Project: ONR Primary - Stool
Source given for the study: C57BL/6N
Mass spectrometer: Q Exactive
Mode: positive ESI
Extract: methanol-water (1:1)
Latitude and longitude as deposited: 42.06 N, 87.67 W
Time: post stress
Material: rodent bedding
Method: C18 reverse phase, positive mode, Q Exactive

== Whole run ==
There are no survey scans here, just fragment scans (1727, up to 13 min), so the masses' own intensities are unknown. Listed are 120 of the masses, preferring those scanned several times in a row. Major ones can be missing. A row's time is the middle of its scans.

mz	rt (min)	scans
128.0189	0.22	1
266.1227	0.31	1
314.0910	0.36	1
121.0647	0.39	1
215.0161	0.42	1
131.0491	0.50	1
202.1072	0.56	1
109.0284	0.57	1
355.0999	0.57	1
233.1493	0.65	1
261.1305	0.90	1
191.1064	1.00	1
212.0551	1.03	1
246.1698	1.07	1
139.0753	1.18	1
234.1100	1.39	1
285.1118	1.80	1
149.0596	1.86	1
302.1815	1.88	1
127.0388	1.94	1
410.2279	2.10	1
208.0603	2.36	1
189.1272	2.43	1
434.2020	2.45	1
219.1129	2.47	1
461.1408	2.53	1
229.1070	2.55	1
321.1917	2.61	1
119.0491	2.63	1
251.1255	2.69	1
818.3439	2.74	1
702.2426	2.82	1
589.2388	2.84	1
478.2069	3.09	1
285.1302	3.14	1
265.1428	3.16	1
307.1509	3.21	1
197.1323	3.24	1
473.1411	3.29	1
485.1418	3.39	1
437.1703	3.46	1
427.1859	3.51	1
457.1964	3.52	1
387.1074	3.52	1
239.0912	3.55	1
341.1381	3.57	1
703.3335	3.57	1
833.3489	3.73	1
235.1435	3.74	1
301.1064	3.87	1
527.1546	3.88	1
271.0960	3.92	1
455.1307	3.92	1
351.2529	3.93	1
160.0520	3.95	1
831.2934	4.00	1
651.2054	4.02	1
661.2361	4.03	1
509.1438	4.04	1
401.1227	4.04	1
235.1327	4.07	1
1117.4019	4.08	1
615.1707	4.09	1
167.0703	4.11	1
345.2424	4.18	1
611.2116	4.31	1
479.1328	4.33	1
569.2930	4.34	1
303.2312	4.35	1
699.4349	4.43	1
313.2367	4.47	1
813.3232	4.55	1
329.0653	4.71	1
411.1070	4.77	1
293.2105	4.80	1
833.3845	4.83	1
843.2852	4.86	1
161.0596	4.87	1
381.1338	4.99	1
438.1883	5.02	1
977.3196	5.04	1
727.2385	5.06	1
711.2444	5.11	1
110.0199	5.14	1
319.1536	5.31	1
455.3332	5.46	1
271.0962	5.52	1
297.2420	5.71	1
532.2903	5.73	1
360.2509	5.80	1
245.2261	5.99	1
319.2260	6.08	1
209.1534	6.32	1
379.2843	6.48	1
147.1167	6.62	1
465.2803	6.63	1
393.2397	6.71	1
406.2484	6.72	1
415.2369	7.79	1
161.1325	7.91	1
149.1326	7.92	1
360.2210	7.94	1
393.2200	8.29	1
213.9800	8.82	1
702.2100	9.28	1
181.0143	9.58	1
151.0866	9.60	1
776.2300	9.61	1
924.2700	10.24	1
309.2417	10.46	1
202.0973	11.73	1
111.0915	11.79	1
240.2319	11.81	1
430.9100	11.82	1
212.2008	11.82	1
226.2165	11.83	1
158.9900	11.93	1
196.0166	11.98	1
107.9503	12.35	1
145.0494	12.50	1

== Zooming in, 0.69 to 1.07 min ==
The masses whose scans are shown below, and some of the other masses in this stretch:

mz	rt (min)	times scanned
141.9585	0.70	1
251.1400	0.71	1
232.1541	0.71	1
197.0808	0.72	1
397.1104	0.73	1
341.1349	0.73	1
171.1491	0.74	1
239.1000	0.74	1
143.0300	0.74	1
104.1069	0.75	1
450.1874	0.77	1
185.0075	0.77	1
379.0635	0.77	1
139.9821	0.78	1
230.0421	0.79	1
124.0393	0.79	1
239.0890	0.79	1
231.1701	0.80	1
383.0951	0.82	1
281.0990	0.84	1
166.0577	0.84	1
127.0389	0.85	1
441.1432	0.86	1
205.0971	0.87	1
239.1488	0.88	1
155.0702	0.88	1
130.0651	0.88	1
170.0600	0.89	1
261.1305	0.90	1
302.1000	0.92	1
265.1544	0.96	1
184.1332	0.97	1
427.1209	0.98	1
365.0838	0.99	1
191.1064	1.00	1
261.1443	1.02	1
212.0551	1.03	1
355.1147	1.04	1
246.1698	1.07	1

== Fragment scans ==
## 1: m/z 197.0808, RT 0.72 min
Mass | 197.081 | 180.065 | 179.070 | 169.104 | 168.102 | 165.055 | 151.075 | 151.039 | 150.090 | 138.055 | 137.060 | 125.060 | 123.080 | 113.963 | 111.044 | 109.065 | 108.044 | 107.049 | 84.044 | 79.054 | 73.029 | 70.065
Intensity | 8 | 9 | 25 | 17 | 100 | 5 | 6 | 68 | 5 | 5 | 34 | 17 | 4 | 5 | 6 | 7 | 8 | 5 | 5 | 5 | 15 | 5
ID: Ion C10H13O4+, likely [M+H]+ of C10H12O4; structure open. (p = 0.86).
Peak formulas, by exact mass: m/z 73.029 C3H5O2+ (C7H8O2 lost) | m/z 79.054 C6H7+ (C4H6O4 lost) | m/z 107.049 C7H7O+ (C3H6O3 lost) | m/z 109.065 C7H9O+ (C3H4O3 lost) | m/z 111.044 C6H7O2+ (C4H6O2 lost) | m/z 123.080 C8H11O+ (C2H2O3 lost) | m/z 125.060 C7H9O2+ (C3H4O2 lost) | m/z 137.060 C8H9O2+ (C2H4O2 lost) | m/z 151.039 C8H7O3+ (C2H6O lost) | m/z 151.075 C9H11O2+ (CH2O2 lost) | m/z 165.055 C9H9O3+ (CH4O lost) | m/z 179.070 C10H11O3+ (H2O lost) | m/z 197.081 C10H13O4+ (precursor)

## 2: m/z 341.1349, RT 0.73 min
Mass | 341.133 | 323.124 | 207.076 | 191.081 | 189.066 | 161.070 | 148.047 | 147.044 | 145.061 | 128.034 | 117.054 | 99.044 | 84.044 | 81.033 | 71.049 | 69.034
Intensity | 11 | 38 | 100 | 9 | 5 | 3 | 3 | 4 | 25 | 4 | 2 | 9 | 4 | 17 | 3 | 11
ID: Ion C15H21N2O7+, likely [M+H]+ of C15H20N2O7; structure open. (p = 0.95).
Peak formulas, by exact mass: m/z 69.034 C4H5O+ | m/z 81.033 C5H5O+ | m/z 84.044 C4H6NO+ | m/z 99.044 C5H7O2+ | m/z 128.034 C5H6NO3+ | m/z 145.061 C5H9N2O3+ (C10H12O4 lost) | m/z 147.044 C9H7O2+ (C6H14N2O5 lost) | m/z 189.066 C10H9N2O2+ (C5H12O5 lost) | m/z 191.081 C10H11N2O2+ (C5H10O5 lost) | m/z 207.076 C10H11N2O3+ (C5H10O4 lost) | m/z 323.124 C15H19N2O6+ (H2O lost) | m/z 341.133 C15H21N2O7+ (precursor)

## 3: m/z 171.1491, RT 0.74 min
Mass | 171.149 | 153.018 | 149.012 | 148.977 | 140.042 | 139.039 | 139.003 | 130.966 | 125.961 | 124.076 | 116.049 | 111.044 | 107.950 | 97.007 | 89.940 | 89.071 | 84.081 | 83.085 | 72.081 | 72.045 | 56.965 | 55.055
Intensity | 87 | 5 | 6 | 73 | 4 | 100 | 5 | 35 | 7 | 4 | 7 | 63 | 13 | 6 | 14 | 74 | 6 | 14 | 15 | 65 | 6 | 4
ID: The ion is C9H19N2O+.

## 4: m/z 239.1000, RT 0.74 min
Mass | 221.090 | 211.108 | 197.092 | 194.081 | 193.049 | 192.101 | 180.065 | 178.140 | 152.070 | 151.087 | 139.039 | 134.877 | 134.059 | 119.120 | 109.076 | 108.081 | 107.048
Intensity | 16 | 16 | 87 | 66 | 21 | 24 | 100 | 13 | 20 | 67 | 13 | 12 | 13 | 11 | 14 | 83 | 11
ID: Tentatively 2,5-Bis(acetylamino)pentanoic acid, CC(=O)NCCCC(NC(C)=O)C(=O)O or a related isomer (C9H16N2O4, [M+Na]+). (p = 0.55). Likely class: Carboxylic acids and derivatives.
Peak formulas, by exact mass: m/z 107.048 C7H7O+ | m/z 108.081 C7H10N+ (C2H6NNaO4 lost) | m/z 109.076 C6H9N2+ (C3H7NaO4 lost) | m/z 134.059 C8H8NO+ | m/z 139.039 C7H7O3+ | m/z 151.087 C8H11N2O+ | m/z 152.070 C8H10NO2+ | m/z 180.065 C9H10NO3+ | m/z 197.092 C9H13N2O3+ | m/z 221.090 C9H14N2NaO3+ (H2O lost)
Candidates for C9H16N2O4 [M+Na]+, with the chance of each: 0.33 2,5-Bis(acetylamino)pentanoic acid, CC(=O)NCCCC(NC(C)=O)C(=O)O | 0.67 other

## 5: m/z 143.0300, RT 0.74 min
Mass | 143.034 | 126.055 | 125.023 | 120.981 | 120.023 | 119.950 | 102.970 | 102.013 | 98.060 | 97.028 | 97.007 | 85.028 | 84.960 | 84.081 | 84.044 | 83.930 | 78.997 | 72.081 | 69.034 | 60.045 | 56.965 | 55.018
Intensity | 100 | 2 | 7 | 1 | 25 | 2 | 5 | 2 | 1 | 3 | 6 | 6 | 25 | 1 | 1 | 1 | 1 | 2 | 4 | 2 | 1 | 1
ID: No confident match or formula.

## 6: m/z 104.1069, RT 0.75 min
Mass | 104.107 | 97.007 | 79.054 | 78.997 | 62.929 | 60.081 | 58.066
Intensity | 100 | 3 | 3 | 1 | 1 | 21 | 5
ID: Tentatively Choline, C[N+](C)(C)CCO or a related isomer (C5H14NO, [M]+). (p = 0.69). Likely class: Organonitrogen compounds.
Peak formulas, by exact mass: m/z 58.066 C3H8N+ (C2H6O lost) | m/z 60.081 C3H10N+ (C2H4O lost) | m/z 104.107 C5H14NO+ (precursor)
Candidates for C5H14NO [M]+, with the chance of each: 0.46 Choline, C[N+](C)(C)CCO | 0.54 other

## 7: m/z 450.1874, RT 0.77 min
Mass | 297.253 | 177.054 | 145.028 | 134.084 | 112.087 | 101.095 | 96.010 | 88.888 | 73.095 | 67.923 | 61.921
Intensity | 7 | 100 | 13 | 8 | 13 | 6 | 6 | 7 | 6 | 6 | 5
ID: By mass alone: 112.087 C5H10N3+. Tentative formulas, best first: C22H32N3O3S2+ 0.13.

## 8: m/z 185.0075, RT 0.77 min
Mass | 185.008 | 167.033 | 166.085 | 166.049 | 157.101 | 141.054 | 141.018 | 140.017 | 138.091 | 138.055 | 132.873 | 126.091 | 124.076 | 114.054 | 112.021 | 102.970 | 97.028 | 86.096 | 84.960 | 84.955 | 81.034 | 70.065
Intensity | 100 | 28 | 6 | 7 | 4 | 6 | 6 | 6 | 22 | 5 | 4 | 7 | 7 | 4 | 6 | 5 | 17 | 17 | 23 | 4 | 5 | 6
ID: Neutral losses: CO2 to 141.018. By mass alone: 97.028 C5H5O2+, 81.034 C5H5O+.

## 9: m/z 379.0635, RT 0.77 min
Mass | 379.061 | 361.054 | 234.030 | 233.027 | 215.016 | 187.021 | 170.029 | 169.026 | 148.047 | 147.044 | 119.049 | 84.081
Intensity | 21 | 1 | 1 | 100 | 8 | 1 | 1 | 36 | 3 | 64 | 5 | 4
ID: Tentatively Coumaroyl + C6H9O8, O=C(C=Cc1ccc(O)cc1)OC(C(=O)O)C(O)C(O)C(O)C(=O)O (C15H16O10, [M+Na]+). (p = 0.67).
Peak formulas, by exact mass: m/z 119.049 C8H7O+ | m/z 147.044 C9H7O2+ | m/z 169.026 C9H6NaO2+ | m/z 215.016 C6H8NaO7+ (C9H8O3 lost) | m/z 233.027 C6H10NaO8+ (C9H6O2 lost) | m/z 379.061 C15H16NaO10+ (precursor)
Candidates for C15H16O10 [M+Na]+, with the chance of each: 0.67 Coumaroyl + C6H9O8, O=C(C=Cc1ccc(O)cc1)OC(C(=O)O)C(O)C(O)C(O)C(=O)O | 0.33 other

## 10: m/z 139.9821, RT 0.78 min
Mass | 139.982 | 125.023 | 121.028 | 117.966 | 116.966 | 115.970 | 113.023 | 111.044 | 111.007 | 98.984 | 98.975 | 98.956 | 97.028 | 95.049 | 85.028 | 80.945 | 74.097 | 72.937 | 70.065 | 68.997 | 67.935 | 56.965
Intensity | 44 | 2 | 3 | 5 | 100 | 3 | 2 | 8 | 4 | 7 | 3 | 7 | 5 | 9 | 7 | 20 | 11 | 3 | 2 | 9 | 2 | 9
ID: Unassigned.

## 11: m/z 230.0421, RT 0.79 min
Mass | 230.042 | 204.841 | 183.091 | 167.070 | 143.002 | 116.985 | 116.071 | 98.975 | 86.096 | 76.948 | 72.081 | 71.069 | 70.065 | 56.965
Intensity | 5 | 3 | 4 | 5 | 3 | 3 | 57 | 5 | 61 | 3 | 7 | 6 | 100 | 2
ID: The ion is C10H9NNaO4+. This ion alone may not settle the call.

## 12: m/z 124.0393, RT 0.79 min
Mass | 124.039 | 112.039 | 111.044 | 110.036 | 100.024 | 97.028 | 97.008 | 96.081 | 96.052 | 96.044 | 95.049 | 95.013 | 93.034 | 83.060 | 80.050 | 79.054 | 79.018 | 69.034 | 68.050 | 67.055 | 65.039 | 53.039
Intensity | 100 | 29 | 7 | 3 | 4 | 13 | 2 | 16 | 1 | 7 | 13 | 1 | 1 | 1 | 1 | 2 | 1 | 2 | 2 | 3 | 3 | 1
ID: The ion is C6H6NO2+. (p = 1.00).
Peak formulas, by exact mass: m/z 65.039 C5H5+ (CHNO2 lost) | m/z 68.050 C4H6N+ (C2O2 lost) | m/z 69.034 C4H5O+ (C2HNO lost) | m/z 80.050 C5H6N+ (CO2 lost) | m/z 96.044 C5H6NO+ (CO lost) | m/z 97.028 C5H5O2+ (HCN lost) | m/z 124.039 C6H6NO2+ (precursor)

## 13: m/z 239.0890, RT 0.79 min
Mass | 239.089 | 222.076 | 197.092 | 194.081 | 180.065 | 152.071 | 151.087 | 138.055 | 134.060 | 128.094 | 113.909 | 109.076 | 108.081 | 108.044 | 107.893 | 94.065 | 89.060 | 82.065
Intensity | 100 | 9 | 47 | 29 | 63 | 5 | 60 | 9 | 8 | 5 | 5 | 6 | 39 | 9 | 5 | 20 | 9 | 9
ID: By mass alone: 109.076 C6H9N2+, 108.081 C7H10N+, 108.044 C6H6NO+, 94.065 C6H8N+, 89.060 C4H9O2+, 82.065 C5H8N+.

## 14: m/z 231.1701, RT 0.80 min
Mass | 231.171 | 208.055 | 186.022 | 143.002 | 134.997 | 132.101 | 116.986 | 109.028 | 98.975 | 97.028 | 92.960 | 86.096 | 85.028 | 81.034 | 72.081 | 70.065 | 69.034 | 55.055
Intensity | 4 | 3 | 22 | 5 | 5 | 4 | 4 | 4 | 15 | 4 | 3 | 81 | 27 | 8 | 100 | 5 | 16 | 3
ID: Ion C11H23N2O3+, likely [M+H]+ of C11H22N2O3; structure open. (p = 0.94). Likely class: Carboxylic acids and derivatives.
Peak formulas, by exact mass: m/z 69.034 C4H5O+ (C7H18N2O2 lost) | m/z 70.065 C4H8N+ (C7H15NO3 lost) | m/z 72.081 C4H10N+ (C7H13NO3 lost) | m/z 81.034 C5H5O+ | m/z 85.028 C4H5O2+ (C7H18N2O lost) | m/z 86.096 C5H12N+ (C6H11NO3 lost) | m/z 109.028 C6H5O2+ | m/z 132.101 C6H14NO2+ (C5H9NO lost) | m/z 231.171 C11H23N2O3+ (precursor)
Candidates for C11H22N2O3 [M+H]+, with the chance of each: 0.07 Valylleucine, CC(C)CC(NC(=O)C(N)C(C)C)C(=O)O | 0.07 ValylIsoleucine, CCC(C)C(NC(=O)C(N)C(C)C)C(=O)O | 0.86 other

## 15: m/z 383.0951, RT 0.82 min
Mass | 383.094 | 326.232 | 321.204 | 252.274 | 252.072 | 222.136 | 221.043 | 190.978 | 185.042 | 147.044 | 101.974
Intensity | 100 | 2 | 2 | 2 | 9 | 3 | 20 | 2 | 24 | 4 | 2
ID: Ion C15H20NaO10+, likely [M+Na]+ of C15H20O10; structure open. A better scan would help confirm this. (p = 0.92).
Peak formulas, by exact mass: m/z 147.044 C9H7O2+ | m/z 185.042 C6H10NaO5+ (C9H10O5 lost) | m/z 221.043 C9H10NaO5+ (C6H10O5 lost) | m/z 383.094 C15H20NaO10+ (precursor)
Candidates for C15H20O10 [M+Na]+, with the chance of each: 0.13 Glucosyringic acid, COc1cc(C(=O)O)cc(OC)c1OC1OC(CO)C(O)C(O)C1O | 0.07 Benzoic acid + 1O, 2MeO, O-Hex, COc1cc(C(=O)OC2OC(CO)C(O)C(O)C2O)cc(OC)c1O | 0.03 COc1cc(C(=O)OC2OC(CO)C(O)C(O)C2O)cc(O)c1OC | 0.77 other

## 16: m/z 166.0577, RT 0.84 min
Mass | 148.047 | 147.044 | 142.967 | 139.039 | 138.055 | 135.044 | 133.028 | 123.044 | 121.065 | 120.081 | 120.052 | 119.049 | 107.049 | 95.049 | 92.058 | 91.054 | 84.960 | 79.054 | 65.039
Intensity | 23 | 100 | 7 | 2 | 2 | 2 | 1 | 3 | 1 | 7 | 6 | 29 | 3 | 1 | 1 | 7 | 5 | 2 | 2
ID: The ion is C9H9O3+. What was isolated is the M+1 isotope of that ion. (p = 0.98)

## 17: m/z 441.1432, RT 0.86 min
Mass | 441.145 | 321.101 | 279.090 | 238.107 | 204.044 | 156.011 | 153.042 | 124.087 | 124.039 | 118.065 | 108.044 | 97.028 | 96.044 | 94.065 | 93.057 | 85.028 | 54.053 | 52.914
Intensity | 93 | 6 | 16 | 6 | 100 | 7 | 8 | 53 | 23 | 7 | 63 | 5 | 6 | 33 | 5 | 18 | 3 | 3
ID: [M+H]+ of C18H24N4O7S, probably Cc1cc(C)nc(NS(=O)(=O)c2ccc(NC3OC(CO)C(O)C(O)C3O)cc2)n1. (p = 0.72). Likely class: Benzene and substituted derivatives.
Peak formulas, by exact mass: m/z 85.028 C4H5O2+ | m/z 94.065 C6H8N+ | m/z 96.044 C5H6NO+ | m/z 97.028 C5H5O2+ | m/z 108.044 C6H6NO+ | m/z 118.065 C8H8N+ | m/z 124.039 C6H6NO2+ | m/z 124.087 C6H10N3+ | m/z 156.011 C6H6NO2S+ | m/z 238.107 C12H16NO4+ | m/z 279.090 C12H15N4O2S+ (C6H10O5 lost) | m/z 441.145 C18H25N4O7S+ (precursor)
Candidates for C18H24N4O7S [M+H]+, with the chance of each: 0.72 Cc1cc(C)nc(NS(=O)(=O)c2ccc(NC3OC(CO)C(O)C(O)C3O)cc2)n1 | 0.28 other

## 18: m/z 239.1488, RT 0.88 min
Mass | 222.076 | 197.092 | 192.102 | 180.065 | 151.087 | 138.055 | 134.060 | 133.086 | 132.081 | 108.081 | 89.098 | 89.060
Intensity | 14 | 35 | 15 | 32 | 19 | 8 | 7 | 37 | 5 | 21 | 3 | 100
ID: Tentatively pentaethylene glycol, OCCOCCOCCOCCOCCO or a related isomer (C10H22O6, [M+H]+). (p = 0.56).
Peak formulas, by exact mass: m/z 89.060 C4H9O2+ (C6H14O4 lost) | m/z 133.086 C6H13O3+ (C4H10O3 lost)
Candidates for C10H22O6 [M+H]+, with the chance of each: 0.44 pentaethylene glycol, OCCOCCOCCOCCOCCO | 0.56 other

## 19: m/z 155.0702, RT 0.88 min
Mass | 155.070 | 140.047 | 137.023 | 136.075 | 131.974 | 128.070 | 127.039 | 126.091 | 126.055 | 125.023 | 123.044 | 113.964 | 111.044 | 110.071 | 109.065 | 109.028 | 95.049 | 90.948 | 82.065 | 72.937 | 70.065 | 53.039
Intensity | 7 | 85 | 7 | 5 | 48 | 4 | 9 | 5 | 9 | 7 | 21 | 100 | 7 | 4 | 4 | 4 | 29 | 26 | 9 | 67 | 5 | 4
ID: Ion C8H11O3+, likely [M+H]+ of C8H10O3; structure open. Much of the strong signal is not assigned to this ion.

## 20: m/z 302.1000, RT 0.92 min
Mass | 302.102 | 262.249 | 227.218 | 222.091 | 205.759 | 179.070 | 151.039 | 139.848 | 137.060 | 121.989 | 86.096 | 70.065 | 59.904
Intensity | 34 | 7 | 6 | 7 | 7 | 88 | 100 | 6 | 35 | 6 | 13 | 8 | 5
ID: Ion formula probably C14H17NNaO5+. This ion alone may not settle the call. (p = 0.67).
Peak formulas, by exact mass: m/z 70.065 C4H8N+ | m/z 86.096 C5H12N+ | m/z 137.060 C8H9O2+ (C6H8NNaO3 lost) | m/z 151.039 C8H7O3+ (C6H10NNaO2 lost) | m/z 179.070 C10H11O3+ (C4H6NNaO2 lost) | m/z 302.102 C14H17NNaO5+ (precursor)

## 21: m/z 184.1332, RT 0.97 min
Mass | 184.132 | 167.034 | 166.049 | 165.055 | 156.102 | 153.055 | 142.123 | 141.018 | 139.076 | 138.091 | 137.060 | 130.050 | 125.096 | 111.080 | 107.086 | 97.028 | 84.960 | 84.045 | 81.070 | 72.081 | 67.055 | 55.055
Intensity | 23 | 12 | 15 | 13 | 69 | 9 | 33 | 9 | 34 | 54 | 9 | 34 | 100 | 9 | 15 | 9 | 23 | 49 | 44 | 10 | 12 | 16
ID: Ion C10H18NO2+, likely [M+H]+ of C10H17NO2; structure open. (p = 0.73).
Peak formulas, by exact mass: m/z 55.055 C4H7+ (C6H11NO2 lost) | m/z 67.055 C5H7+ (C5H11NO2 lost) | m/z 72.081 C4H10N+ (C6H8O2 lost) | m/z 81.070 C6H9+ (C4H9NO2 lost) | m/z 84.045 C4H6NO+ (C6H12O lost) | m/z 97.028 C5H5O2+ (C5H13N lost) | m/z 107.086 C8H11+ (C2H7NO2 lost) | m/z 111.080 C7H11O+ (C3H7NO lost) | m/z 125.096 C8H13O+ (C2H5NO lost) | m/z 138.091 C8H12NO+ (C2H6O lost) | m/z 139.076 C8H11O2+ (C2H7N lost) | m/z 142.123 C8H16NO+ (C2H2O lost) | m/z 156.102 C8H14NO2+ (C2H4 lost) | m/z 184.132 C10H18NO2+ (precursor)

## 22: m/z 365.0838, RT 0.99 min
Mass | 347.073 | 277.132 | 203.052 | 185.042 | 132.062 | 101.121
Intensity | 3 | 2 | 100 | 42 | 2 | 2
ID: Ion C15H18NaO9+, likely [M+Na]+ of C15H18O9; structure open. (p = 0.98).
Peak formulas, by exact mass: m/z 185.042 C6H10NaO5+ (C9H8O4 lost) | m/z 203.052 C6H12NaO6+ (C9H6O3 lost)

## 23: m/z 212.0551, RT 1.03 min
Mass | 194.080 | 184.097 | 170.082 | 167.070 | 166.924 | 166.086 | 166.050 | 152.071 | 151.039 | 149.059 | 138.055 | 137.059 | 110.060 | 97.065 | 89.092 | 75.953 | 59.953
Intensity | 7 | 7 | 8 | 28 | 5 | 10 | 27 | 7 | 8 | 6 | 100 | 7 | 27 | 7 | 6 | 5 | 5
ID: Ion C9H10NO5+, likely [M+H]+ of C9H9NO5; structure open. (p = 0.80). Likely class: Carboxylic acids and derivatives.
Peak formulas, by exact mass: m/z 97.065 C6H9O+ (C3HNO4 lost) | m/z 110.060 C6H8NO+ (C3H2O4 lost) | m/z 137.059 C8H9O2+ (CHNO3 lost) | m/z 138.055 C7H8NO2+ (C2H2O3 lost) | m/z 151.039 C8H7O3+ (CH3NO2 lost) | m/z 166.050 C8H8NO3+ (CH2O2 lost)
Candidates for C9H9NO5 [M+H]+, with the chance of each: 0.22 DIMBOA, COc1ccc2c(c1)OC(O)C(=O)N2O | 0.08 4-(furan-2-yl)-5-oxomorpholine-2-carboxylic acid, O=C(O)C1CN(c2ccco2)C(=O)CO1 | 0.70 other

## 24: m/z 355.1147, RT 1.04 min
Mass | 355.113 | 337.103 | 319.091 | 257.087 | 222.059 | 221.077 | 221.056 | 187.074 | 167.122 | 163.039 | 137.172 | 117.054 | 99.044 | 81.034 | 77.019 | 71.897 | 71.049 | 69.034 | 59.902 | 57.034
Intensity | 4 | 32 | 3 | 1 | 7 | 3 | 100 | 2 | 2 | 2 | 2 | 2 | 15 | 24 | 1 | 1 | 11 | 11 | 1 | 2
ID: Ion C15H19N2O8+, likely [M+H]+ of C15H18N2O8; structure open. (p = 0.96).
Peak formulas, by exact mass: m/z 69.034 C4H5O+ | m/z 71.049 C4H7O+ | m/z 81.034 C5H5O+ | m/z 99.044 C5H7O2+ | m/z 221.056 C10H9N2O4+ (C5H10O4 lost) | m/z 337.103 C15H17N2O7+ (H2O lost) | m/z 355.113 C15H19N2O8+ (precursor)

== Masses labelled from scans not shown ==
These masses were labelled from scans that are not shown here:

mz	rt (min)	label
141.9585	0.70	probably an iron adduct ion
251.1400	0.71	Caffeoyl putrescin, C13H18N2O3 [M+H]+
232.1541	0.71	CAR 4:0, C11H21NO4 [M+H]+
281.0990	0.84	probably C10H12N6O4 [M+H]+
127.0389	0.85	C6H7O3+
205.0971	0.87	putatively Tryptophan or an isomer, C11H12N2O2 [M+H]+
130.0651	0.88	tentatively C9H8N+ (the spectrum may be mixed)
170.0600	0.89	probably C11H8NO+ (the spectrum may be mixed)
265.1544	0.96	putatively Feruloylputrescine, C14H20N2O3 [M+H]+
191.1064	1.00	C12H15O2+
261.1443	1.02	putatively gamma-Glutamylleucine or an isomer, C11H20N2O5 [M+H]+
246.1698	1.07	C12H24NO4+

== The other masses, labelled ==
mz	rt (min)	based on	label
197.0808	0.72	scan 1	probably C10H12O4 [M+H]+
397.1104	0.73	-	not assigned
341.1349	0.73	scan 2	probably C15H20N2O7 [M+H]+
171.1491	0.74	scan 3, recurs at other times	probably C9H19N2O+ (perhaps background, or a peak's tail)
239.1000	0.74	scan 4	tentatively 2,5-Bis(acetylamino)pentanoic acid or an isomer, C9H16N2O4 [M+Na]+
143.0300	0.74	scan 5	not assigned
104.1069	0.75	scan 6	tentatively Choline or an isomer, C5H14NO [M]+
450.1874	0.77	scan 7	not assigned
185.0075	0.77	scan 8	not assigned
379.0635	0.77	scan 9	tentatively Coumaroyl + C6H9O8, C15H16O10 [M+Na]+
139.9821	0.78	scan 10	not assigned
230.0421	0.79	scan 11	probably C10H9NNaO4+
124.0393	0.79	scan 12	C6H6NO2+
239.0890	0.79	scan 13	not assigned
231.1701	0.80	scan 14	probably C11H22N2O3 [M+H]+
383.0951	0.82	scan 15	probably C15H20O10 [M+Na]+
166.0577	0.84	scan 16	perhaps an isotope peak of C9H9O3+
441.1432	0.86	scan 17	likely Cc1cc(C)nc(NS(=O)(=O)c2ccc(NC3OC(CO)C(O)C(O)C3O)cc2)n1, C18H24N4O7S [M+H]+
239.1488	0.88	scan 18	tentatively pentaethylene glycol or an isomer, C10H22O6 [M+H]+, usually a lab contaminant
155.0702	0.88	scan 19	probably C8H10O3 [M+H]+ (the spectrum may be mixed)
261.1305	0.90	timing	probably [M+Na]+ of the molecule that gives 239.1488 (tentatively pentaethylene glycol or an isomer), usually a lab contaminant
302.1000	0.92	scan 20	tentatively C14H17NNaO5+
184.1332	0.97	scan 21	probably C10H17NO2 [M+H]+
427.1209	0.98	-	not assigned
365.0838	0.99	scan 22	probably C15H18O9 [M+Na]+
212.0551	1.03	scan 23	probably C9H9NO5 [M+H]+
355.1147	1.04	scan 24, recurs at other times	probably C15H18N2O8 [M+H]+ (perhaps background, or a peak's tail)

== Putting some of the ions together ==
- At 0.88 min, 2 masses probably come from one molecule, tentatively pentaethylene glycol or an isomer (C10H22O6), usually a lab contaminant: 239.1488 [M+H]+ and 261.1305 [M+Na]+.